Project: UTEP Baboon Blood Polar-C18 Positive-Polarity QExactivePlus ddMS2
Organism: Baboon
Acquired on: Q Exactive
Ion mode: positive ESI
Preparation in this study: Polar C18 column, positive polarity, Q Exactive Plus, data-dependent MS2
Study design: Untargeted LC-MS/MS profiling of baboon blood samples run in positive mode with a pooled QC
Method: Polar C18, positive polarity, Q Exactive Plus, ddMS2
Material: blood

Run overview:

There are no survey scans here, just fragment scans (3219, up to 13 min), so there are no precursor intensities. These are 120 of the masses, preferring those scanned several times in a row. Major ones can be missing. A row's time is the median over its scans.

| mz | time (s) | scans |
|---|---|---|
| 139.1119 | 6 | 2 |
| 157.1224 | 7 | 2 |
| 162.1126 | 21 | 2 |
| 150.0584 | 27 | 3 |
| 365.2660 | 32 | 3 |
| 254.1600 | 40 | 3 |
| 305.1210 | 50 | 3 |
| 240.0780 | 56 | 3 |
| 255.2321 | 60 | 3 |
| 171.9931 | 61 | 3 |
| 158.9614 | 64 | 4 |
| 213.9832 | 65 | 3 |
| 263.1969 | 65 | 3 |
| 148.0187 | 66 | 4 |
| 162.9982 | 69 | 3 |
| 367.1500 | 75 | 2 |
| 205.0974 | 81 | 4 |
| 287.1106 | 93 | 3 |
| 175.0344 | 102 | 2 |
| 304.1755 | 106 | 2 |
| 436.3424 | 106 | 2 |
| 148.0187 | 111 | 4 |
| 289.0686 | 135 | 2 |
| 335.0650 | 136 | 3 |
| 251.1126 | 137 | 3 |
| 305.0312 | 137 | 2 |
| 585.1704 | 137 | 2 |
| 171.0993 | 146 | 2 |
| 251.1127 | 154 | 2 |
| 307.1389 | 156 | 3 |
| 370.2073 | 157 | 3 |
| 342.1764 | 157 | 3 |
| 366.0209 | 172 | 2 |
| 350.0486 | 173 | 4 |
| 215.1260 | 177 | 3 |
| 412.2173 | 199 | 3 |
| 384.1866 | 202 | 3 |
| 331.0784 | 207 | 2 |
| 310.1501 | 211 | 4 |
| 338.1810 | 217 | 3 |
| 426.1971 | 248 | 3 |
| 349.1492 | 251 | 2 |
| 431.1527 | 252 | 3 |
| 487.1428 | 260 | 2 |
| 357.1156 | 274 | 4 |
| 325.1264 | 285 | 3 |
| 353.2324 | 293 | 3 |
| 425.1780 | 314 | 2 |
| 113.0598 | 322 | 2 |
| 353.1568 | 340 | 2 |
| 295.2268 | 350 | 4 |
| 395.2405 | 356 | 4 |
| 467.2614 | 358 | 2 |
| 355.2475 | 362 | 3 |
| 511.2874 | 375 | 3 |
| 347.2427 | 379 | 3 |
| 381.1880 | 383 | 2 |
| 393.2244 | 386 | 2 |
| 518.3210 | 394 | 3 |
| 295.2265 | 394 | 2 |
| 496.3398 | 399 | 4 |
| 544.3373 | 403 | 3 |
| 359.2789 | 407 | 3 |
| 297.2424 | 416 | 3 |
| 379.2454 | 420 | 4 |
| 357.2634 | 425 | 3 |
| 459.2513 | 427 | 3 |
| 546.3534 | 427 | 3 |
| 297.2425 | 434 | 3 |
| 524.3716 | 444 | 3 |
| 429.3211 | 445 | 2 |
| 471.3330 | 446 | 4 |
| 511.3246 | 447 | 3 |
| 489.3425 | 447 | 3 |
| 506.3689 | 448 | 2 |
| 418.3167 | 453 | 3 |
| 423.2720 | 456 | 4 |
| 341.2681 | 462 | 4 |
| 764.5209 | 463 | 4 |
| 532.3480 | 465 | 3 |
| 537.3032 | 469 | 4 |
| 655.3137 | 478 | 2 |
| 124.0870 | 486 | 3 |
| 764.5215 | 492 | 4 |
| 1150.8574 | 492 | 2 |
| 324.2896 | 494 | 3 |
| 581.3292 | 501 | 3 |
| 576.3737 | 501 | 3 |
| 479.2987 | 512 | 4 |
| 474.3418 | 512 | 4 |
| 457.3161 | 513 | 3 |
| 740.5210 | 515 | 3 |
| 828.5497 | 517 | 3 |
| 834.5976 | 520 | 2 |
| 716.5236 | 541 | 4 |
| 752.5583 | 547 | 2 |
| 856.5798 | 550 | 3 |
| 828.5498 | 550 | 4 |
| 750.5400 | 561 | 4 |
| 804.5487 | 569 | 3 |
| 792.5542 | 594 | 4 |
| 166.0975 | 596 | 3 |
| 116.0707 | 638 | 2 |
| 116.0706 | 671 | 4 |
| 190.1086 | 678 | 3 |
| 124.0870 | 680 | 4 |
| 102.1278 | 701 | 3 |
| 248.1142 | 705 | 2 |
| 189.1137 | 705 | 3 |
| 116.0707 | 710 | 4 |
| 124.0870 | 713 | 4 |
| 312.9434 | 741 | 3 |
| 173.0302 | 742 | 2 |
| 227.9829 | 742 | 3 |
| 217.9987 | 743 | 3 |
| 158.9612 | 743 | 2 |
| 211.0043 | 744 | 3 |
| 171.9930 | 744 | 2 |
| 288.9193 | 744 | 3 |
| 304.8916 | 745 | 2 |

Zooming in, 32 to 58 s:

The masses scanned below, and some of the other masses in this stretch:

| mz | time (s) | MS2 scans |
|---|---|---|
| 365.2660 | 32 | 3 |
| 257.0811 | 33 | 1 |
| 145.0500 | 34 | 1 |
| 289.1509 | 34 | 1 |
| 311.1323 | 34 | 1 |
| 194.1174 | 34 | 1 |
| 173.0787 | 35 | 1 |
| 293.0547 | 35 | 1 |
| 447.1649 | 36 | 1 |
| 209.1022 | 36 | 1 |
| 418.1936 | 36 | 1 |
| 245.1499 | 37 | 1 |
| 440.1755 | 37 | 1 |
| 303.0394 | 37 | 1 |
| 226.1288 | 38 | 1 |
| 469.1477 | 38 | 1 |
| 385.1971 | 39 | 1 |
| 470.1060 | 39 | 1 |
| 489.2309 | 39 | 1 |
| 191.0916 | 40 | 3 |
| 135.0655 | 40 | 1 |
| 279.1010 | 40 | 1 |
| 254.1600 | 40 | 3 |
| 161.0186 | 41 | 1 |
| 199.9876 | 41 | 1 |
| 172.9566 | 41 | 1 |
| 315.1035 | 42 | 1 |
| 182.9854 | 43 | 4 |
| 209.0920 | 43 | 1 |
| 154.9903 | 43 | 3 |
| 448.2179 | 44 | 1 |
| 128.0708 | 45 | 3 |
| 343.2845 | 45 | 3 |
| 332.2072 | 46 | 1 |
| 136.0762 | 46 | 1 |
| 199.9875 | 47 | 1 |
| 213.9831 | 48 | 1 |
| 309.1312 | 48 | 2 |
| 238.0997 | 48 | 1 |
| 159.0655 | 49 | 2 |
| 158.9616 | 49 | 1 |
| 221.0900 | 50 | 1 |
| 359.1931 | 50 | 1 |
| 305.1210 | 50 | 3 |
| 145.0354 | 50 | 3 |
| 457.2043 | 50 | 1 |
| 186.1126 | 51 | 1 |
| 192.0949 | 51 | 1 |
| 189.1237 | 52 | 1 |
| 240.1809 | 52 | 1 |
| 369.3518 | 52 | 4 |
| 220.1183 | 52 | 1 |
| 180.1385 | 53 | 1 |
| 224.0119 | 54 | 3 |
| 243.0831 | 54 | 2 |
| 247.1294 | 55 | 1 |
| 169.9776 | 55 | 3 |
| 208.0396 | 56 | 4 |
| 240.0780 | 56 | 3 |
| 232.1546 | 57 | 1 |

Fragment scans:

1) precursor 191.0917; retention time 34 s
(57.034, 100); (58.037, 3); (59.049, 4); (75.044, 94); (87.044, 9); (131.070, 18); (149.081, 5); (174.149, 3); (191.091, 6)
Ion C8H15O5+, likely [M+H]+ of C8H14O5; structure open. Confidence 0.76.
Peaks: m/z 191.091 C8H15O5+ precursor; m/z 149.081 C6H13O4+ (loss of C2H2O); m/z 131.070 C6H11O3+ (loss of C2H4O2); m/z 87.044 C4H7O2+ (loss of C4H8O3); m/z 75.044 C3H7O2+ (loss of C5H8O3); m/z 57.034 C3H5O+ (loss of C5H10O4)

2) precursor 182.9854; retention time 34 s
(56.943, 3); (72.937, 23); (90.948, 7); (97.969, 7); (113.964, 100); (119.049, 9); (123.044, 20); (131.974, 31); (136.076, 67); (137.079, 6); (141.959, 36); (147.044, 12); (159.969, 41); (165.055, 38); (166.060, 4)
Reads as iron adduct ion (FeC5H7N2O2+). Confidence 0.77.

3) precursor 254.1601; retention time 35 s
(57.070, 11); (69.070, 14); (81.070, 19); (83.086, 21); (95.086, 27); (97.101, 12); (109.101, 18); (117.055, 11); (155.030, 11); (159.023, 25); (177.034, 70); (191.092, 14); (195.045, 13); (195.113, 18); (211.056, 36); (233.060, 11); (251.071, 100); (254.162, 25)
Tentative composition C10H24NO6+. The call may need more than this one scan. Much of the strong signal is not assigned to this ion.

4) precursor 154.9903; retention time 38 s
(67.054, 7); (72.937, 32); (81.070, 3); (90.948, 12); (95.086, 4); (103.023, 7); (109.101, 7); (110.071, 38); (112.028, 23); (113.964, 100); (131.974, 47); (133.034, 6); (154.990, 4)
Reads as inorganic or metal-containing ion. Confidence 0.80.

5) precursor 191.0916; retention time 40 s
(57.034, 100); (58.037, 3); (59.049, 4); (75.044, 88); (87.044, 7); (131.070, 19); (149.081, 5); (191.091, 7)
Composition C8H15O5+; not identified further. Confidence 0.99.
Peaks: m/z 191.091 C8H15O5+ precursor; m/z 149.081 C6H13O4+ (loss of C2H2O); m/z 131.070 C6H11O3+ (loss of C2H4O2); m/z 87.044 C4H7O2+ (loss of C4H8O3); m/z 75.044 C3H7O2+ (loss of C5H8O3); m/z 57.034 C3H5O+ (loss of C5H10O4)

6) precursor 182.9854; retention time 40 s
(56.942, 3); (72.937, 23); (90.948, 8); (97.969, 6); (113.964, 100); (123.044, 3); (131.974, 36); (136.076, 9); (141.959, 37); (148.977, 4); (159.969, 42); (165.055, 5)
Reads as inorganic or metal-containing ion. Confidence 0.80.

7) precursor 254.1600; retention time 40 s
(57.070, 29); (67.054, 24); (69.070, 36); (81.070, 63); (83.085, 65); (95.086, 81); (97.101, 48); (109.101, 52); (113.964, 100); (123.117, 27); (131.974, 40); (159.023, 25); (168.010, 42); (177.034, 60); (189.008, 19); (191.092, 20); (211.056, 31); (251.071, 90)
Tentative composition C10H24NO6+. The call may need more than this one scan.

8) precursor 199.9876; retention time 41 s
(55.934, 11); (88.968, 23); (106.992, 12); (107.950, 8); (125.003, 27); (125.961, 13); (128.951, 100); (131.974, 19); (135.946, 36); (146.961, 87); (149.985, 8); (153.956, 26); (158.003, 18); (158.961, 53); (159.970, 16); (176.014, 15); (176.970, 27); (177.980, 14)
Reads as inorganic or metal-containing ion. Confidence 0.80.

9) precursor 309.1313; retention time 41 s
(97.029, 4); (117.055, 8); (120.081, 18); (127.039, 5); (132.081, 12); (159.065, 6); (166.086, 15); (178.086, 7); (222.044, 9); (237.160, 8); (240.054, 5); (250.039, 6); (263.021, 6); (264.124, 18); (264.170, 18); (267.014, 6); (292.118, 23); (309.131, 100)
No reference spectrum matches. No confident formula. Low-mass fragments fit 132.081 C9H10N+, 127.039 C6H7O3+, 120.081 C8H10N+, 117.055 C5H9O3+, 97.029 C5H5O2+.

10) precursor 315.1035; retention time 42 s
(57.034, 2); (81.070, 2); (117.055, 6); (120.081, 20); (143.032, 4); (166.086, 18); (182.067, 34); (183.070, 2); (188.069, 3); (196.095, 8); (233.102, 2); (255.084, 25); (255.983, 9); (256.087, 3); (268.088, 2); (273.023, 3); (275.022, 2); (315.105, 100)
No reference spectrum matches. No confident formula. Low-mass fragments fit 117.055 C5H9O3+, 81.070 C6H9+, 57.034 C3H5O+.

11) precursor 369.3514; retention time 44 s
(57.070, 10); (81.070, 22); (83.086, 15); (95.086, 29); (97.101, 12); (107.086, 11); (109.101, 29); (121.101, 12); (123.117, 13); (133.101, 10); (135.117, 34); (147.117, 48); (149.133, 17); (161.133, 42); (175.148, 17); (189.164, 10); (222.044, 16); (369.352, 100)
Composition C27H45+; not identified further. Confidence 1.00.
Peaks: m/z 369.352 C27H45+ precursor; m/z 189.164 C14H21+ (loss of C13H24); m/z 175.148 C13H19+ (loss of C14H26); m/z 161.133 C12H17+; m/z 149.133 C11H17+; m/z 147.117 C11H15+; m/z 135.117 C10H15+; m/z 133.101 C10H13+; m/z 123.117 C9H15+; m/z 121.101 C9H13+; m/z 109.101 C8H13+; m/z 107.086 C8H11+; m/z 97.101 C7H13+; m/z 95.086 C7H11+; m/z 83.086 C6H11+; m/z 81.070 C6H9+; m/z 57.070 C4H9+

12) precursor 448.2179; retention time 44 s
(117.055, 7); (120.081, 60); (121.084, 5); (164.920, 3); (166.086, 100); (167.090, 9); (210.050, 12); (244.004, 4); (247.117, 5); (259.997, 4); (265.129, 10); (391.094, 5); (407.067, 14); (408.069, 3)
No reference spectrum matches. No confident formula. Low-mass fragments fit 120.081 C8H10N+, 117.055 C5H9O3+.

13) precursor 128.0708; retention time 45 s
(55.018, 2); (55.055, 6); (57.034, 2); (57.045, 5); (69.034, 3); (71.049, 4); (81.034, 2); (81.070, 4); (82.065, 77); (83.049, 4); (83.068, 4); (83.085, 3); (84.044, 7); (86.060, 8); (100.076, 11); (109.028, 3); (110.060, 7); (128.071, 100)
Composition C6H10NO2+; not identified further. Confidence 1.00.
Peaks: m/z 128.071 C6H10NO2+ precursor; m/z 110.060 C6H8NO+ (loss of H2O); m/z 100.076 C5H10NO+ (loss of CO); m/z 86.060 C4H8NO+ (loss of C2H2O); m/z 84.044 C4H6NO+ (loss of C2H4O); m/z 83.049 C5H7O+ (loss of CH3NO); m/z 82.065 C5H8N+ (loss of CH2O2); m/z 71.049 C4H7O+ (loss of C2H3NO); m/z 69.034 C4H5O+ (loss of C2H5NO); m/z 55.055 C4H7+ (loss of C2H3NO2)

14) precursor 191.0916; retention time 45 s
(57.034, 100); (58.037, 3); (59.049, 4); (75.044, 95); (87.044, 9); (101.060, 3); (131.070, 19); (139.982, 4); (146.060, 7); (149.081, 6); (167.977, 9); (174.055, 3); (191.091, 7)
Ion C8H15O5+, likely [M+H]+ of C8H14O5; structure open. Confidence 0.77.
Peaks: m/z 191.091 C8H15O5+ precursor; m/z 149.081 C6H13O4+ (loss of C2H2O); m/z 131.070 C6H11O3+ (loss of C2H4O2); m/z 87.044 C4H7O2+ (loss of C4H8O3); m/z 75.044 C3H7O2+ (loss of C5H8O3); m/z 59.049 C3H7O+ (loss of C5H8O4); m/z 57.034 C3H5O+ (loss of C5H10O4)

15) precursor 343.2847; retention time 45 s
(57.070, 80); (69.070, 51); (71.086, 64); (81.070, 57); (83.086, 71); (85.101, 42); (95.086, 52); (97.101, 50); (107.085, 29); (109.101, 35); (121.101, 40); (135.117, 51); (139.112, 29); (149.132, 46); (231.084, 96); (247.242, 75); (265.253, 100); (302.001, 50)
Tentatively 9-acetyloxyoctadecanoic acid, CCCCCCCCCC(CCCCCCCC(=O)O)OC(C)=O or a related isomer (C20H38O4, [M+H]+). Confidence 0.51. Class: Fatty Acyls.
Peaks: m/z 265.253 C18H33O+ (loss of C2H6O3); m/z 247.242 C18H31+; m/z 149.132 C11H17+; m/z 139.112 C9H15O+; m/z 135.117 C10H15+; m/z 121.101 C9H13+; m/z 109.101 C8H13+; m/z 107.085 C8H11+; m/z 97.101 C7H13+; m/z 95.086 C7H11+; m/z 85.101 C6H13+; m/z 83.086 C6H11+; m/z 81.070 C6H9+; m/z 71.086 C5H11+; m/z 69.070 C5H9+; m/z 57.070 C4H9+
Ranked candidates for C20H38O4 [M+H]+: 9-acetyloxyoctadecanoic acid, CCCCCCCCCC(CCCCCCCC(=O)O)OC(C)=O (0.04); 12-acetyloxyoctadecanoic acid, CCCCCCC(CCCCCCCCCCC(=O)O)OC(C)=O (0.04); 8-acetyloxyoctadecanoic acid, CCCCCCCCCCC(CCCCCCC(=O)O)OC(C)=O (0.04); 10-acetyloxyoctadecanoic acid, CCCCCCCCC(CCCCCCCCC(=O)O)OC(C)=O (0.03); something else (0.85)

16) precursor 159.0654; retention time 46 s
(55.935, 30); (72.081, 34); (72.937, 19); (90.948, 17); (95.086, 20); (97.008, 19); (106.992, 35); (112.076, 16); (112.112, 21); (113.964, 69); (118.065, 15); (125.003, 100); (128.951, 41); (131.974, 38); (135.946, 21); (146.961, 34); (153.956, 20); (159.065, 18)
Tentative composition C7H11O4+. The call may need more than this one scan. Much of the strong signal is not assigned to this ion.

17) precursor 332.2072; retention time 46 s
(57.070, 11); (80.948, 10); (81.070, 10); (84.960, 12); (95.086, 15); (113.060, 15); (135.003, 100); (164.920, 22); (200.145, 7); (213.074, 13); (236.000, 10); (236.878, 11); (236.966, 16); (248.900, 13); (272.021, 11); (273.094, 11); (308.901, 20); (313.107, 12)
Tentative composition C16H30NO6+. The call may need more than this one scan. Much of the strong signal is not assigned to this ion.

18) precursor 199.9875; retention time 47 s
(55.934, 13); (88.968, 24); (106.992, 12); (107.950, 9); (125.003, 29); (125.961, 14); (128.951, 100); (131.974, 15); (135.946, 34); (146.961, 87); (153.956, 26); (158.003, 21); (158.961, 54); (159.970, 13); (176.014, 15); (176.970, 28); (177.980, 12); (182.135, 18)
Reads as inorganic or metal-containing ion. Confidence 0.80.

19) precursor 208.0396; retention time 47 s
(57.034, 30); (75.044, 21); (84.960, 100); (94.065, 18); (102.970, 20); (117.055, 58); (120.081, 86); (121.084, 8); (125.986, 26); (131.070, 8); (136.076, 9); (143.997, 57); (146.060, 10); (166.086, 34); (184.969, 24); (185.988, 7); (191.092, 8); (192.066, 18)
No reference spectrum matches. No confident formula. Low-mass fragments fit 131.070 C6H11O3+, 117.055 C5H9O3+, 75.044 C3H7O2+, 57.034 C3H5O+.

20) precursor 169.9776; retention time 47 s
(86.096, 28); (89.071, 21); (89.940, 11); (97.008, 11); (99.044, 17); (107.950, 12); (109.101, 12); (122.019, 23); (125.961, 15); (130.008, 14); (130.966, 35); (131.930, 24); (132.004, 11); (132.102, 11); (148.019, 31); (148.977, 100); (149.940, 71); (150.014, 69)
Reads as inorganic or metal-containing ion. This scan alone may not settle the call. Confidence 0.78.

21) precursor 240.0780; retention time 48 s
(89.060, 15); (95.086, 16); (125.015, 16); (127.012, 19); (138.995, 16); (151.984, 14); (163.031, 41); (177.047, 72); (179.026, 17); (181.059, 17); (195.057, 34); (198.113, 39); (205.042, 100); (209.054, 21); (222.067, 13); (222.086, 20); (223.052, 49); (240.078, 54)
Tentative composition C12H15ClNO2+. Confidence 0.73.
Peaks: m/z 240.078 C12H15ClNO2+ precursor; m/z 223.052 C12H12ClO2+ (loss of NH3); m/z 222.067 C12H13ClNO+ (loss of H2O); m/z 205.042 C12H10ClO+ (loss of H2O + NH3); m/z 195.057 C11H12ClO+ (loss of CH3NO); m/z 179.026 C10H8ClO+ (loss of C2H7NO); m/z 177.047 C11H10Cl+ (loss of CH5NO2); m/z 163.031 C10H8Cl+ (loss of C2H7NO2); m/z 138.995 C7H4ClO+ (loss of C5H11NO); m/z 125.015 C7H6Cl+ (loss of C5H9NO2); m/z 95.086 C7H11+ (loss of C5H4ClNO2)
Ranked candidates: Hydroxynorketamine, NC1(c2ccccc2Cl)CCCC(O)C1=O as [M+H]+ (0.22); 3-[(4-chlorophenyl)methylidene]pentane-2,4-dione, CC(=O)C(=Cc1ccc(Cl)cc1)C(C)=O as [M+NH4]+ (0.06); something else (0.72)

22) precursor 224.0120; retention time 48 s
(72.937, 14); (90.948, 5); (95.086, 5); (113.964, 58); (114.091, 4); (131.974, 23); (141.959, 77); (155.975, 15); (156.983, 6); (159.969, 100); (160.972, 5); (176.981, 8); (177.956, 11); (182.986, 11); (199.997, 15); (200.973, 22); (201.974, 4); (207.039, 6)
Reads as inorganic or metal-containing ion. Confidence 0.80.

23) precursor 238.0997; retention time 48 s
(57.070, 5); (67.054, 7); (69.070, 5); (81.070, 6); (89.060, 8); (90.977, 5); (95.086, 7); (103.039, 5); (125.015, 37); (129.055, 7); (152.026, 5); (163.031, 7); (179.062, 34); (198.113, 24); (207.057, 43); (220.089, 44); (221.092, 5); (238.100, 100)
[M+H]+ of C13H16ClNO, probably Ketamine, CNC1(c2ccccc2Cl)CCCCC1=O. Confidence 0.80. Class: Benzene and substituted derivatives.
Peaks: m/z 238.100 C13H17ClNO+ precursor; m/z 220.089 C13H15ClN+ (loss of H2O); m/z 207.057 C12H12ClO+ (loss of CH5N); m/z 179.062 C11H12Cl+ (loss of C2H5NO); m/z 163.031 C10H8Cl+ (loss of C3H9NO); m/z 152.026 C8H7ClN+ (loss of C5H10O); m/z 125.015 C7H6Cl+ chlorobenzyl; m/z 95.086 C7H11+ (loss of C6H6ClNO); m/z 81.070 C6H9+ (loss of C7H8ClNO); m/z 69.070 C5H9+ (loss of C8H8ClNO); m/z 67.054 C5H7+ (loss of C8H10ClNO); m/z 57.070 C4H9+ (loss of C9H8ClNO)
Ranked candidates for C13H16ClNO [M+H]+: Ketamine, CNC1(c2ccccc2Cl)CCCCC1=O (0.80); 1-(2-Chloro-N-methylbenzimidoyl)cyclopentanol, CN=C(c1ccccc1Cl)C1(O)CCCC1 (0.05); 1-(2-chlorophenyl)-2-methyliminocyclohexan-1-ol, CN=C1CCCCC1(O)c1ccccc1Cl (0.04); something else (0.11)

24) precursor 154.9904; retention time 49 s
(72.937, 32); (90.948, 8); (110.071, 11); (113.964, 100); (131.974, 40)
Reads as inorganic or metal-containing ion. Confidence 0.80.

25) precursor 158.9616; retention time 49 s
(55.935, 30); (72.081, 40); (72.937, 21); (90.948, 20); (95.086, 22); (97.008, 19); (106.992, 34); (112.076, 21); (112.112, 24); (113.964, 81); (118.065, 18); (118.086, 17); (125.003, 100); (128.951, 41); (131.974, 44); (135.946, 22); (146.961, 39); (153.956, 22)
Reads as salt cluster ion. Confidence 0.80.

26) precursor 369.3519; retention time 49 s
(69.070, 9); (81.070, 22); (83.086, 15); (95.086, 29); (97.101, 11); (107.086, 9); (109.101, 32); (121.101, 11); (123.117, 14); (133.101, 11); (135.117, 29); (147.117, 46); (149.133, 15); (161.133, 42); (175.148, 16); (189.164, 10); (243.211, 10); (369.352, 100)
Composition C27H45+; not identified further. Confidence 1.00.
Peaks: m/z 369.352 C27H45+ precursor; m/z 243.211 C18H27+ (loss of C9H18); m/z 189.164 C14H21+ (loss of C13H24); m/z 175.148 C13H19+ (loss of C14H26); m/z 161.133 C12H17+; m/z 149.133 C11H17+; m/z 147.117 C11H15+; m/z 135.117 C10H15+; m/z 133.101 C10H13+; m/z 123.117 C9H15+; m/z 121.101 C9H13+; m/z 109.101 C8H13+; m/z 107.086 C8H11+; m/z 97.101 C7H13+; m/z 95.086 C7H11+; m/z 83.086 C6H11+; m/z 81.070 C6H9+; m/z 69.070 C5H9+

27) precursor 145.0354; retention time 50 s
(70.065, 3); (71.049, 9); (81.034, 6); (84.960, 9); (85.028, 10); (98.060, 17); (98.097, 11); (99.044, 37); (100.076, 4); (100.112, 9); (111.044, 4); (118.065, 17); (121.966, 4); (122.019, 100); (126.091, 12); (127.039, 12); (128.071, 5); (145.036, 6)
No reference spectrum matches. No confident formula. Low-mass fragments fit 99.044 C5H7O2+, 85.028 C4H5O2+, 81.034 C5H5O+, 71.049 C4H7O+.

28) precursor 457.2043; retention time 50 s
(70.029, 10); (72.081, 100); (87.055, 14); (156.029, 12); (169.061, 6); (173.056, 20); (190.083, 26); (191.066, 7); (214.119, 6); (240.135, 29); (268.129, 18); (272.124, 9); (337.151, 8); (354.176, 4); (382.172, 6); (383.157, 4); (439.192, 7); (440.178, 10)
Tentative composition C18H29N6O8+. Confidence 0.84.
Peaks: m/z 440.178 C18H26N5O8+ (loss of NH3); m/z 439.192 C18H27N6O7+ (loss of H2O); m/z 383.157 C16H23N4O7+ (loss of C2H6N2O); m/z 382.172 C16H24N5O6+ (loss of C2H5NO2); m/z 354.176 C15H24N5O5+ (loss of C3H5NO3); m/z 337.151 C15H21N4O5+ (loss of C3H8N2O3); m/z 272.124 C11H18N3O5+ (loss of C7H11N3O3); m/z 268.129 C12H18N3O4+ (loss of C6H11N3O4); m/z 240.135 C11H18N3O3+; m/z 214.119 C9H16N3O3+; m/z 191.066 C6H11N2O5+; m/z 190.083 C6H12N3O4+; m/z 173.056 C6H9N2O4+; m/z 169.061 C7H9N2O3+; m/z 156.029 C6H6NO4+; m/z 87.055 C3H7N2O+; m/z 72.081 C4H10N+; m/z 70.029 C3H4NO+
Ranked candidates for C18H28N6O8 [M+H]+: CC(C)C(NC(=O)CNC(=O)C1CCC(=O)N1)C(=O)NC(CC(=O)O)C(=O)NCC(N)=O (in silico) (0.12); something else (0.88)

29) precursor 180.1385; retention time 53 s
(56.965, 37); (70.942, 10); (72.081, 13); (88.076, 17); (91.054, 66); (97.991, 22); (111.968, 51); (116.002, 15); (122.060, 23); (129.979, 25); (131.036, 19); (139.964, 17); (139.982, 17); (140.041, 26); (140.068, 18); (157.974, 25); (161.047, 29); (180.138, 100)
Tentative composition C11H18NO+. Much of the strong signal is not assigned to this ion.

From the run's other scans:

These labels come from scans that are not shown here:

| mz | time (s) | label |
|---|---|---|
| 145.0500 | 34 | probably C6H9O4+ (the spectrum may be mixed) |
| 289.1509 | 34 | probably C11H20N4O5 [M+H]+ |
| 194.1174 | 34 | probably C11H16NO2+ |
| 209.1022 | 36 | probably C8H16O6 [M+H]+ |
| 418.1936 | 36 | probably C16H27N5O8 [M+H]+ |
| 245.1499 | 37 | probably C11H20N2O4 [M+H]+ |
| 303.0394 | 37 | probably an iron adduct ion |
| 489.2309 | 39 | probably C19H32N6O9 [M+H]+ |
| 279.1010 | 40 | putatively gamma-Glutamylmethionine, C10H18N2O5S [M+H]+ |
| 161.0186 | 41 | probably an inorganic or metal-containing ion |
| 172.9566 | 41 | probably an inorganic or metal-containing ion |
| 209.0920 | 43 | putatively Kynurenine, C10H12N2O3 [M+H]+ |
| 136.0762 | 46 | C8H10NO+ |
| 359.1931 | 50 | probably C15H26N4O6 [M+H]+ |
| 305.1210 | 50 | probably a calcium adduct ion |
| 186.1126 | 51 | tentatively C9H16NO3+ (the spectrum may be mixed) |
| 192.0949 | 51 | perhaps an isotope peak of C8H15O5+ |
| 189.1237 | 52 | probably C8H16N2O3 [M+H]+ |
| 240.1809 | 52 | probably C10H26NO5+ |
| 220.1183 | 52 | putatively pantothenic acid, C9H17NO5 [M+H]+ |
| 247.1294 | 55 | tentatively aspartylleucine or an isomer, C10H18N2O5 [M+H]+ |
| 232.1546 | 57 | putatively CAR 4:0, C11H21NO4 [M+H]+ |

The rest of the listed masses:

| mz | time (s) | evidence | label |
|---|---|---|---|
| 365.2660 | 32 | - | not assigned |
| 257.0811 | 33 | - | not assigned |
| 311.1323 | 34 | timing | probably [M+Na]+ of the molecule that gives 289.1509 (C11H20N4O5) |
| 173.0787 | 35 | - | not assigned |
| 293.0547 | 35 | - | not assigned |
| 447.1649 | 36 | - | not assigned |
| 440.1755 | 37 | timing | probably [M+Na]+ of the molecule that gives 418.1936 (C16H27N5O8) |
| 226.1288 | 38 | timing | probably [M+NH4]+ of the molecule that gives 209.1022 (C8H16O6) |
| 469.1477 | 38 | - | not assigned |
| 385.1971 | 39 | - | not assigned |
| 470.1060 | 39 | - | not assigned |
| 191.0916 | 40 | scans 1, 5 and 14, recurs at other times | probably C8H14O5 [M+H]+ (perhaps background, or a peak's tail) |
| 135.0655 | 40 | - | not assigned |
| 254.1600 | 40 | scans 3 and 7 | tentatively C10H24NO6+ (the spectrum may be mixed) |
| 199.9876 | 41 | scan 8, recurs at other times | probably an inorganic or metal-containing ion (perhaps background, or a peak's tail) |
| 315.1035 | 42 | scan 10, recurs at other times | not assigned (perhaps background, or a peak's tail) |
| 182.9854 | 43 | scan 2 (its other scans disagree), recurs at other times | probably an iron adduct ion (perhaps background, or a peak's tail) |
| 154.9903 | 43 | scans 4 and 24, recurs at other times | probably an inorganic or metal-containing ion (perhaps background, or a peak's tail) |
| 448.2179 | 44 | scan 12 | not assigned |
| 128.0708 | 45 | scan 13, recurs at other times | C6H10NO2+ (perhaps background, or a peak's tail) |
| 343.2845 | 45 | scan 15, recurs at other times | tentatively 9-acetyloxyoctadecanoic acid or an isomer, C20H38O4 [M+H]+ (perhaps background, or a peak's tail) |
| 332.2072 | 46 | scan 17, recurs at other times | tentatively C16H30NO6+ (the spectrum may be mixed) (perhaps background, or a peak's tail) |
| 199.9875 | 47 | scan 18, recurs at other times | probably an inorganic or metal-containing ion (perhaps background, or a peak's tail) |
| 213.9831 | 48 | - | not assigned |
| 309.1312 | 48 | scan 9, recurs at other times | not assigned (perhaps background, or a peak's tail) |
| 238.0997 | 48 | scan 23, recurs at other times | likely Ketamine, C13H16ClNO [M+H]+ (perhaps background, or a peak's tail) |
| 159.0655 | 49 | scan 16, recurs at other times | tentatively C7H11O4+ (the spectrum may be mixed) (perhaps background, or a peak's tail) |
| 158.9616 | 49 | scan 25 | probably a salt cluster ion |
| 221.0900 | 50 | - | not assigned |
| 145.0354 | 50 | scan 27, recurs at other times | not assigned (perhaps background, or a peak's tail) |
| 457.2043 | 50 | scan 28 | tentatively C18H29N6O8+ |
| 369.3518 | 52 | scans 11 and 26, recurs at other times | C27H45+ (perhaps background, or a peak's tail) |
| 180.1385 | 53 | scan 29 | tentatively C11H18NO+ (the spectrum may be mixed) |
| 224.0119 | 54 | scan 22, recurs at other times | probably an inorganic or metal-containing ion (perhaps background, or a peak's tail) |
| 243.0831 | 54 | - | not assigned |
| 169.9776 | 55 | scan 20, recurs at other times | probably an inorganic or metal-containing ion (perhaps background, or a peak's tail) |
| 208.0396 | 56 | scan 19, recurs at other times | not assigned (perhaps background, or a peak's tail) |
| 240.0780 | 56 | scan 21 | tentatively C12H15ClNO2+ |

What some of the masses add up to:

- At 34 s, 2 masses probably come from one molecule, C11H20N4O5: 289.1509 [M+H]+ and 311.1323 [M+Na]+.
- At 36 s, 2 masses probably come from one molecule, C8H16O6: 209.1022 [M+H]+ and 226.1288 [M+NH4]+.
- At 36 s, 2 masses probably come from one molecule, C16H27N5O8: 418.1936 [M+H]+ and 440.1755 [M+Na]+.